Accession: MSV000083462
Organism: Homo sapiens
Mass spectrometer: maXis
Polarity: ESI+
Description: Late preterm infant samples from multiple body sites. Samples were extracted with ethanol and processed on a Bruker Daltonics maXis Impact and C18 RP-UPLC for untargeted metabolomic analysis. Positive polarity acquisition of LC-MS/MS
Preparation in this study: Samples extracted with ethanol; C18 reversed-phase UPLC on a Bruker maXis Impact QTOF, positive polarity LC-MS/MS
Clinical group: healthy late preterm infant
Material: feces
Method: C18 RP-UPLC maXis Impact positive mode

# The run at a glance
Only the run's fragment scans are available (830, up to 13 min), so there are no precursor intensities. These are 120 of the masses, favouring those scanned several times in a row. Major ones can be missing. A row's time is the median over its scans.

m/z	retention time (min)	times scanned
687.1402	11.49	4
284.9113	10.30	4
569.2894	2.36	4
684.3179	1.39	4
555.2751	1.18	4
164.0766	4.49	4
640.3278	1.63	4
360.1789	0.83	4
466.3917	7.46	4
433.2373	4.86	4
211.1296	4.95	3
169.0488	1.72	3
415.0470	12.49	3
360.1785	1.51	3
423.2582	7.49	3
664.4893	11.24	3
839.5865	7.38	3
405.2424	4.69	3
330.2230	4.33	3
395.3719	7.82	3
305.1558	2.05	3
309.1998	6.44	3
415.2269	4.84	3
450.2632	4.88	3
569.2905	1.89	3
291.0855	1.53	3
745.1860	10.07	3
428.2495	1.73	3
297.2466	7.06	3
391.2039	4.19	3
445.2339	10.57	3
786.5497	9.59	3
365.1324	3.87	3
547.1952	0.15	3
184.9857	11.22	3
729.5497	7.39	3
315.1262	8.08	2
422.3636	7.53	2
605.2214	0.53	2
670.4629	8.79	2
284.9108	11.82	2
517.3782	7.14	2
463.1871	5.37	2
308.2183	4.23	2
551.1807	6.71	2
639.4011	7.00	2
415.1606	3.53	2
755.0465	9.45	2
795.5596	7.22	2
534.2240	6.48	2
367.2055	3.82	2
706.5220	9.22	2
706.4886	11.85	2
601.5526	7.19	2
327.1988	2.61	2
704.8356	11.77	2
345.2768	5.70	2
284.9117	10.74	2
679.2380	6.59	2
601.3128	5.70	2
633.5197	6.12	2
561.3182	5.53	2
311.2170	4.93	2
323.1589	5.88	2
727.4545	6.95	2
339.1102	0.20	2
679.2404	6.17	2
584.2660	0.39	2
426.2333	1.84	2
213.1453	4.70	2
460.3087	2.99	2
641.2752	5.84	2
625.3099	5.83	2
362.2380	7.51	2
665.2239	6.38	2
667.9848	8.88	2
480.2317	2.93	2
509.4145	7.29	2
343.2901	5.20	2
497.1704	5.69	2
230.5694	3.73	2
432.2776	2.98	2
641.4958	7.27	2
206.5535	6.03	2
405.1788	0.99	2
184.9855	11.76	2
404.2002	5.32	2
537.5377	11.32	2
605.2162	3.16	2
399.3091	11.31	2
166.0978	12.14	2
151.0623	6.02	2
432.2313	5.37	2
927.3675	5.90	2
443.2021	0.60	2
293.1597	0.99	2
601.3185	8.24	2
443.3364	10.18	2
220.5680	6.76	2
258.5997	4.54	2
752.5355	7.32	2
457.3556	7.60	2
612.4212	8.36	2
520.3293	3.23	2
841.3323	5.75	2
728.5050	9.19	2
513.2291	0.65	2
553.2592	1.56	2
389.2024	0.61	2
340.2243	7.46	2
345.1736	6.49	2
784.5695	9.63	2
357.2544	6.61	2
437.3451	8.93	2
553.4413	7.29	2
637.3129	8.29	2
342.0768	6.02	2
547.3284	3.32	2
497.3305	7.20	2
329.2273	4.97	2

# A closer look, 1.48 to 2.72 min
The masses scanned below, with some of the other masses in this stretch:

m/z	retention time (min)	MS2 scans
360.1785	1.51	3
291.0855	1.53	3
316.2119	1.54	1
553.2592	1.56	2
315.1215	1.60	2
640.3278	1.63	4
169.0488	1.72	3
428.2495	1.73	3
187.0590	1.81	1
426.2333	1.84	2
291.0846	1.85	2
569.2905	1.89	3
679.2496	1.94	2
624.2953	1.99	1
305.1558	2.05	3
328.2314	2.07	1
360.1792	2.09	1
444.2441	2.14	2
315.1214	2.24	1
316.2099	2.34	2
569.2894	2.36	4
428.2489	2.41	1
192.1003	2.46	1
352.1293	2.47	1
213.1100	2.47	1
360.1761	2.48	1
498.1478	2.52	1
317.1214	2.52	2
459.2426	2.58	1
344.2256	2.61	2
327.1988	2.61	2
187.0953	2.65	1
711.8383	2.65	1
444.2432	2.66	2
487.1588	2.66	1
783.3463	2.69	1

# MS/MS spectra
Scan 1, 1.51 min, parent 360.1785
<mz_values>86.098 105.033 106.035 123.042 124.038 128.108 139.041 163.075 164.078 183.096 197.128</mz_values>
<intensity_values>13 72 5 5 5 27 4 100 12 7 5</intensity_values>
Ion formula C20H26NO5+; adduct and structure open. Likely class: Benzene and substituted derivatives.
Annotated peaks:
105.033: C7H5O+
123.042: C7H7O2+
163.075: C10H11O2+

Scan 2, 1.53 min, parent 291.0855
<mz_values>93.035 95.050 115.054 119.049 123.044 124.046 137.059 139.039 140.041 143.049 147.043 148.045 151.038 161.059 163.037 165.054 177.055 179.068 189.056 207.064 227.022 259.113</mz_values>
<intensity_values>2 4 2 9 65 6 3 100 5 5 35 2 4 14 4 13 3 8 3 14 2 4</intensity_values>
[M+H]+ of epicatechin (C15H14O6); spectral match. Oc1cc(O)c2c(c1)OC(c1ccc(O)c(O)c1)C(O)C2 The spectrum does not separate it from 3`,4,4`,5,7-Pentahydroxyflavan (Oc1cc(O)c2c(c1)OC(c1ccc(O)c(O)c1)CC2O).
Annotated peaks:
115.054: C9H7+
119.049: C8H7O+
123.044: C7H7O2+
139.039: C7H7O3+
143.049: C10H7O+
147.043: C9H7O2+
151.038: C8H7O3+
161.059: C10H9O2+
163.037: C9H7O3+
165.054: C9H9O3+
177.055: C10H9O3+
179.068: C10H11O3+
189.056: C11H9O3+
207.064: C11H11O4+ (loss of C4H4O2)

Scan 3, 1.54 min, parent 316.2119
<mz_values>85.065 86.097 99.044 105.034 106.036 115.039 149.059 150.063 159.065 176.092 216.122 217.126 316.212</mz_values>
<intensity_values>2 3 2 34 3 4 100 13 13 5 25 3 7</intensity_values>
[M+H]+ of C16H29NO5; a weak lead is COC(=O)CCC(=O)OCCN1C(C)(C)CC(O)CC1(C)C or something close to it. This scan alone may not settle the call.
Possible structures for C16H29NO5 [M+H]+ (probability):
COC(=O)CCC(=O)OCCN1C(C)(C)CC(O)CC1(C)C (0.33)
C=C(CC(=O)OC)OOCCN1C(C)(C)CC(O)CC1(C)C (0.06)
COC(=O)CCC(=O)OCCN1C(C)(C)CCC(O)C1(C)C (0.04)
something else (0.57)
Annotated peaks:
105.034: C7H5O+
115.039: C5H7O3+
149.059: C9H9O2+
159.065: C7H11O4+
176.092: C7H14NO4+
216.122: C10H18NO4+
316.212: C16H30NO5+ (precursor)

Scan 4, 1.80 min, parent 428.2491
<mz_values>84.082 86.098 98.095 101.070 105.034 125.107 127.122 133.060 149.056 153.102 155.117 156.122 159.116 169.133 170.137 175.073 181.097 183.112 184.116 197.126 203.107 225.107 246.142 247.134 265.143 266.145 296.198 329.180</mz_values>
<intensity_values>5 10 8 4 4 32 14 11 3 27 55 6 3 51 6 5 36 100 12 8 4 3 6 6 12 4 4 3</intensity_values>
Likely formula C19H33N5O6 ([M+H]+, ion C19H34N5O6+). Likely class: Carboxylic acids and derivatives.
Annotated peaks:
84.082: C5H10N+
98.095: C6H12N+
101.070: C4H9N2O+
125.107: C7H13N2+
127.122: C7H15N2+
133.060: C4H9N2O3+
153.102: C8H13N2O+
155.117: C8H15N2O+
169.133: C9H17N2O+
181.097: C9H13N2O2+
183.112: C9H15N2O2+
197.126: C10H17N2O2+
246.142: C10H20N3O4+

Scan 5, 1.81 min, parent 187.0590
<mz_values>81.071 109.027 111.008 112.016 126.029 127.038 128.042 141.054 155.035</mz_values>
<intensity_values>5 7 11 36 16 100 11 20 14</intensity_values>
Likely formula C8H10O5 ([M+H]+, ion C8H11O5+).
Possible structures for C8H10O5 [M+H]+ (probability):
COC1=CC(=O)C(OC)(OC)C1=O (in silico) (0.09)
COC1=CC(=O)C(O)C(OC)C1=O (in silico) (0.03)
something else (0.88)
Annotated peaks:
81.071: C6H9+
109.027: C6H5O2+ (loss of C2H6O3)
111.008: C5H3O3+ (loss of C3H8O2)
127.038: C6H7O3+ (loss of C2H4O2)
141.054: C7H9O3+ (loss of CH2O2)
155.035: C7H7O4+ (loss of CH4O)

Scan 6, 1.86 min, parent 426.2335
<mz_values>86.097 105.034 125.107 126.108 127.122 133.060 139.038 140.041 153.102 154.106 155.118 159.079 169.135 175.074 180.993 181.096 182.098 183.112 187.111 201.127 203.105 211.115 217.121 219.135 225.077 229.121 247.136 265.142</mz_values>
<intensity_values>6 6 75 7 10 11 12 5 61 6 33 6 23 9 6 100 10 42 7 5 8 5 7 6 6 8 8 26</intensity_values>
Fragments with one fitting formula: 169.135 C9H17N2O+, 127.122 C7H15N2+, 86.097 C5H12N+.

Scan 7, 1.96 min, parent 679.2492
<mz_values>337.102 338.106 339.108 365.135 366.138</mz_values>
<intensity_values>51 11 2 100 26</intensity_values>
Ranked ion formulas (unconfirmed): C29H43O18+ 0.15.

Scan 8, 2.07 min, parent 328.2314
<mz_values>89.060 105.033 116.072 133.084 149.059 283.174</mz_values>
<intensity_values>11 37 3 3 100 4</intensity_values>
Fragments with one fitting formula: 89.060 C4H9O2+. Ranked ion formulas (unconfirmed): C18H34NO2S+ 0.41; C21H30NO2+ 0.16.

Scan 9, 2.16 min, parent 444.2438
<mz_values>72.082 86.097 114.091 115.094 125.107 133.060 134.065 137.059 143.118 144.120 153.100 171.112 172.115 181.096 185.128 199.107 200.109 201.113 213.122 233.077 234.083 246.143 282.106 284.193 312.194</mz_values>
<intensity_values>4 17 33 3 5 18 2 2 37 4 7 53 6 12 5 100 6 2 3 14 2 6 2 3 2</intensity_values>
Likely formula C19H33N5O7 ([M+H]+, ion C19H34N5O7+).
Annotated peaks:
86.097: C5H12N+
114.091: C6H12NO+
125.107: C7H13N2+
133.060: C4H9N2O3+
143.118: C7H15N2O+
171.112: C8H15N2O2+
181.096: C9H13N2O2+
185.128: C9H17N2O2+
199.107: C9H15N2O3+
246.143: C10H20N3O4+

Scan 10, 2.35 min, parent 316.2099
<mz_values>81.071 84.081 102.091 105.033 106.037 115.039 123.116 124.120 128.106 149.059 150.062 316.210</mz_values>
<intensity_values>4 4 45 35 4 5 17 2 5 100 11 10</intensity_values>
Likely formula C16H29NO5 ([M+H]+, ion C16H30NO5+). This scan alone may not settle the call.
Possible structures for C16H29NO5 [M+H]+ (probability):
COC(=O)CCC(=O)OCCN1C(C)(C)CC(O)CC1(C)C (0.09)
CC1(C)CC(OC(=O)CCCC(=O)O)CC(C)(C)N1CCO (in silico) (0.03)
something else (0.88)
Annotated peaks:
81.071: C6H9+
102.091: C5H12NO+
105.033: C7H5O+
115.039: C5H7O3+
123.116: C9H15+
128.106: C7H14NO+
149.059: C9H9O2+
316.210: C16H30NO5+ (precursor)

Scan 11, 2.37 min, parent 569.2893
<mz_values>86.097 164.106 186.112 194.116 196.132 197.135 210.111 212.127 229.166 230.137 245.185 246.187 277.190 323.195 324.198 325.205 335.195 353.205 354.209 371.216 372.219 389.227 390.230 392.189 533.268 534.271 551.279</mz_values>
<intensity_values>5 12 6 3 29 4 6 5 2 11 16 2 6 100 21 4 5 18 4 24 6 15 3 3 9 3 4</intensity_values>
Mass differences fit C6H12O6 to 389.227, C12H20O10 to 245.185. Ranked ion formulas (unconfirmed): C28H45N2O8S+ 0.15.

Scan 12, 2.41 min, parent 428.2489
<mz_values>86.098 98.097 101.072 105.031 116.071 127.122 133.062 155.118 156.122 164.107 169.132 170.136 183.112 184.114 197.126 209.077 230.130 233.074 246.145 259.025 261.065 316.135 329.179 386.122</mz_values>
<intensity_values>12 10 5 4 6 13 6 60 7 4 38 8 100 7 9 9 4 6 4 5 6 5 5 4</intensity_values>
Likely formula C19H33N5O6 ([M+H]+, ion C19H34N5O6+). Likely class: Carboxylic acids and derivatives.
Annotated peaks:
98.097: C6H12N+
101.072: C4H9N2O+
116.071: C5H10NO2+
127.122: C7H15N2+
155.118: C8H15N2O+
164.107: C10H14NO+
169.132: C9H17N2O+
183.112: C9H15N2O2+
197.126: C10H17N2O2+
209.077: C6H13N2O6+
233.074: C8H13N2O6+
329.179: C14H25N4O5+ (loss of C5H9NO)

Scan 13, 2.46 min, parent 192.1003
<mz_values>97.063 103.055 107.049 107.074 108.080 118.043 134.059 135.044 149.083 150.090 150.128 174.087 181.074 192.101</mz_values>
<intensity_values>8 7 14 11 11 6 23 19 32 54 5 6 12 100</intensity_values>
Ion formula C11H14NO2+; adduct and structure open.
Annotated peaks:
97.063: C6H9O+ (loss of C5H5NO)
103.055: C8H7+ (loss of C3H7NO2)
107.049: C7H7O+ (loss of C4H7NO)
108.080: C7H10N+ (loss of C4H4O2)
134.059: C8H8NO+ (loss of C3H6O)
135.044: C8H7O2+ (loss of C3H7N)
150.090: C9H12NO+ (loss of C2H2O)
192.101: C11H14NO2+ (precursor)

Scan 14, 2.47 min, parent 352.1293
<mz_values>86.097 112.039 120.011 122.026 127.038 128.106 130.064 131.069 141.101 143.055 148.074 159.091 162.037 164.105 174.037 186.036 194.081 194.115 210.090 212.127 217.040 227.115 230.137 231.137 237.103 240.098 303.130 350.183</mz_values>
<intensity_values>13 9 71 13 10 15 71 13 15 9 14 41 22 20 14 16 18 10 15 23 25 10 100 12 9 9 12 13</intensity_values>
Fragments with one fitting formula: 112.039 C5H6NO2+, 86.097 C5H12N+.

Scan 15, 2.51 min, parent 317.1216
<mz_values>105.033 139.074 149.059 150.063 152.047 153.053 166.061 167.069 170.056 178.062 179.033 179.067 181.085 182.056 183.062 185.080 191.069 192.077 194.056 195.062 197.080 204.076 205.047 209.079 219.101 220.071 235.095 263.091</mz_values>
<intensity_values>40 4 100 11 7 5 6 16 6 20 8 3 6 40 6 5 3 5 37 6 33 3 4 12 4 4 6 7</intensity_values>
Tentatively Diethylene glycol dibenzoate, O=C(OCCOCCOC(=O)c1ccccc1)c1ccccc1 (C18H18O5, [M+H]+). What was isolated is the M+2 isotope of that ion.

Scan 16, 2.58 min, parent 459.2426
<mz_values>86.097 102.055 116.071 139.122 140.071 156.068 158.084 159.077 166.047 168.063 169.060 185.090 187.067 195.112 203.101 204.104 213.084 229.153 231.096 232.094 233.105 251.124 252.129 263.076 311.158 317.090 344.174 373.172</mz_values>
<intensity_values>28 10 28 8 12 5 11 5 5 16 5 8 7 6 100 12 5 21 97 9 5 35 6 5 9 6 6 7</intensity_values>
Likely formula C20H34N4O8 ([M+H]+, ion C20H35N4O8+).
Possible structures for C20H34N4O8 [M+H]+ (probability):
CCC(C)C(NC(=O)C(CCC(=O)O)NC(=O)C(N)C(C)O)C(=O)N1CCCC1C(=O)O (in silico) (0.06)
CC(C)CC(NC(=O)C(CCC(=O)O)NC(=O)C(N)C(C)O)C(=O)N1CCCC1C(=O)O (in silico) (0.06)
something else (0.88)
Annotated peaks:
86.097: C5H12N+
102.055: C4H8NO2+
116.071: C5H10NO2+
139.122: C8H15N2+
140.071: C7H10NO2+
159.077: C6H11N2O3+
169.060: C7H9N2O3+
185.090: C8H13N2O3+
195.112: C10H15N2O2+
203.101: C8H15N2O4+
229.153: C11H21N2O3+
231.096: C9H15N2O5+
263.076: C10H15O8+

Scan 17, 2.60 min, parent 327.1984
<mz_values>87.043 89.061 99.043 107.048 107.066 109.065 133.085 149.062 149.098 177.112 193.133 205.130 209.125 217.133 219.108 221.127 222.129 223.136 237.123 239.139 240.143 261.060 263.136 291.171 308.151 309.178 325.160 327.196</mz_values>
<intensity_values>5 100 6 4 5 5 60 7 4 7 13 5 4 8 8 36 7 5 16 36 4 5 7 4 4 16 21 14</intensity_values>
Best ion formula, uncertain: C14H31O8+. May be an in-source fragment.
Annotated peaks:
87.043: C4H7O2+
89.061: C4H9O2+
99.043: C5H7O2+
109.065: C7H9O+
133.085: C6H13O3+
177.112: C8H17O4+

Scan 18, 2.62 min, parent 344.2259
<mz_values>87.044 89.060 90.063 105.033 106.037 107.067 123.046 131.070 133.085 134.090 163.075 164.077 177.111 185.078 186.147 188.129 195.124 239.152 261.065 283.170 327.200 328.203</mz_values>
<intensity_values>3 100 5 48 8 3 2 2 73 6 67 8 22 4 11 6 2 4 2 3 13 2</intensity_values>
Likely heptaethylene glycol, OCCOCCOCCOCCOCCOCCOCCO (C14H30O8, [M+NH4]+). Likely class: Organooxygen compounds.
Possible structures for C14H30O8 [M+NH4]+ (probability):
heptaethylene glycol, OCCOCCOCCOCCOCCOCCOCCO (0.88)
something else (0.12)
Annotated peaks:
89.060: C4H9O2+
105.033: C7H5O+
133.085: C6H13O3+
163.075: C10H11O2+
177.111: C8H17O4+
185.078: C9H13O4+
186.147: C10H20NO2+
188.129: C9H18NO3+
327.200: C14H31O8+ (loss of NH3)

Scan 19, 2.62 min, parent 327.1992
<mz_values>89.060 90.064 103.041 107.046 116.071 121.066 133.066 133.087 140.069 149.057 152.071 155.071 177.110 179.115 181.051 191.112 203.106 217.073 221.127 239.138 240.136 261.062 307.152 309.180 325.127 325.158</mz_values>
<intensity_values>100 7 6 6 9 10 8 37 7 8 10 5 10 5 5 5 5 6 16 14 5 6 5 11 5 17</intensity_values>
Appears at about the same time as scan 18, and together they fit one molecule, C14H30O8, as [M+NH4]+ there and [M+H]+ here. From this scan alone: Likely formula C18H30O3S ([M+H]+, ion C18H31O3S+).
Annotated peaks:
133.066: C6H13OS+
149.057: C9H9O2+
155.071: C8H11O3+

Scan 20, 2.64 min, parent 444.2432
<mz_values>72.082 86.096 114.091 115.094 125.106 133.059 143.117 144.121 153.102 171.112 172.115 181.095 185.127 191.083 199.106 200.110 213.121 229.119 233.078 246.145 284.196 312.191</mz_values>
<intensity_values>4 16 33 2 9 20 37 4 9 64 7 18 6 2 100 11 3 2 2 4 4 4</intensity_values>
Likely formula C19H33N5O7 ([M+H]+, ion C19H34N5O7+).
Annotated peaks:
86.096: C5H12N+
114.091: C6H12NO+
125.106: C7H13N2+
133.059: C4H9N2O3+
143.117: C7H15N2O+
153.102: C8H13N2O+
171.112: C8H15N2O2+
185.127: C9H17N2O2+
199.106: C9H15N2O3+
284.196: C14H26N3O3+

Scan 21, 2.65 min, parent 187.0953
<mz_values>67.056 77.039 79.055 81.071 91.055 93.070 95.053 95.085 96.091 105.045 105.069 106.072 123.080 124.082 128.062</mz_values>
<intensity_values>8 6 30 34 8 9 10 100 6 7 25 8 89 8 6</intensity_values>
Likely formula C9H14O4 ([M+H]+, ion C9H15O4+).
Annotated peaks:
77.039: C6H5+
79.055: C6H7+
81.071: C6H9+
91.055: C7H7+
93.070: C7H9+ (loss of C2H6O4)
95.085: C7H11+ (loss of C2H4O4)
105.069: C8H9+
123.080: C8H11O+ (loss of CH2O2 + H2O)

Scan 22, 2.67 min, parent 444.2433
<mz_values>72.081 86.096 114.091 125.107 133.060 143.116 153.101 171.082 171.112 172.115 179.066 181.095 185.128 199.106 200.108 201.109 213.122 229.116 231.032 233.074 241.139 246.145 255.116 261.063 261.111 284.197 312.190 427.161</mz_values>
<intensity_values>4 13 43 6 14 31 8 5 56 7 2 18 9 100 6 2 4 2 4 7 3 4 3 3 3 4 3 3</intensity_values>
Likely formula C19H33N5O7 ([M+H]+, ion C19H34N5O7+).
Annotated peaks:
86.096: C5H12N+
114.091: C6H12NO+
125.107: C7H13N2+
133.060: C4H9N2O3+
143.116: C7H15N2O+
153.101: C8H13N2O+
171.112: C8H15N2O2+
185.128: C9H17N2O2+
199.106: C9H15N2O3+
213.122: C10H17N2O3+
233.074: C8H13N2O6+
284.197: C14H26N3O3+

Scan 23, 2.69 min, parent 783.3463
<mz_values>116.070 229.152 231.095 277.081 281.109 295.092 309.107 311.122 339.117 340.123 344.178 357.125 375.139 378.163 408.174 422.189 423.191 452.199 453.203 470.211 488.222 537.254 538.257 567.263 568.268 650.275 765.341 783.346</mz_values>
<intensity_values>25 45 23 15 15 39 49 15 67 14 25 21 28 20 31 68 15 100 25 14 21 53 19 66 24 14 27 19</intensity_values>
Fragments with one fitting formula: 116.070 C5H10NO2+.

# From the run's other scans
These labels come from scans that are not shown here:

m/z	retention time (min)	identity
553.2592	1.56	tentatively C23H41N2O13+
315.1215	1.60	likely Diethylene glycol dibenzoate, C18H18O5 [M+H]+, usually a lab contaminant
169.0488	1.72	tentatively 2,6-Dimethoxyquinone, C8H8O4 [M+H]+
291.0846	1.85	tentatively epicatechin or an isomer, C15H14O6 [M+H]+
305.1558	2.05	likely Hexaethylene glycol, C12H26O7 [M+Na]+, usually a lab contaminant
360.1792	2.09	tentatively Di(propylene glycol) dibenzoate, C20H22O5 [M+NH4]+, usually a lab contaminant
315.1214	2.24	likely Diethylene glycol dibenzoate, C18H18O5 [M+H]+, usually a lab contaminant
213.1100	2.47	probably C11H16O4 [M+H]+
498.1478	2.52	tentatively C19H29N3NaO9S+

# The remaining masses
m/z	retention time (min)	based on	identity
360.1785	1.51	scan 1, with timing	C20H26NO5+, though it may just be [M+2Na-H]+ of the molecule that gives 316.2119 (tentatively COC(=O)CCC(=O)OCCN1C(C)(C)CC(O)CC1(C)C or an isomer), usually a lab contaminant
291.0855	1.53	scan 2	putatively epicatechin or an isomer, C15H14O6 [M+H]+
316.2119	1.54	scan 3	tentatively COC(=O)CCC(=O)OCCN1C(C)(C)CC(O)CC1(C)C or an isomer, C16H29NO5 [M+H]+, usually a lab contaminant
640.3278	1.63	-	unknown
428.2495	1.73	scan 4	probably C19H33N5O6 [M+H]+
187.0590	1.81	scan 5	probably C8H10O5 [M+H]+
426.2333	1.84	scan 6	unknown
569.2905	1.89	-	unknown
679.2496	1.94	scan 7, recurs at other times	unknown (perhaps background, or a peak's tail)
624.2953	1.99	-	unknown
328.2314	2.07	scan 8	unknown
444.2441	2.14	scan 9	probably C19H33N5O7 [M+H]+
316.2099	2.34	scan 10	probably C16H29NO5 [M+H]+
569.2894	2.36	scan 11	unknown
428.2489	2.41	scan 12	probably C19H33N5O6 [M+H]+
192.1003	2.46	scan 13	C11H14NO2+
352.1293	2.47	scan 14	unknown
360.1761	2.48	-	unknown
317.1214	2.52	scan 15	perhaps an isotope peak of C18H19O5+
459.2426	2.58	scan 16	probably C20H34N4O8 [M+H]+
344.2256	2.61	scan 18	likely heptaethylene glycol, C14H30O8 [M+NH4]+, usually a lab contaminant
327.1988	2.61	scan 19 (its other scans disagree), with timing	probably C18H30O3S [M+H]+, though it may just be [M+H]+ of the molecule that gives 344.2256 (likely heptaethylene glycol), usually a lab contaminant
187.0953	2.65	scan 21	probably C9H14O4 [M+H]+
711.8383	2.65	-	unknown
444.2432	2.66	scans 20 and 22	probably C19H33N5O7 [M+H]+
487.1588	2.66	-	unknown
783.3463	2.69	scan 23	unknown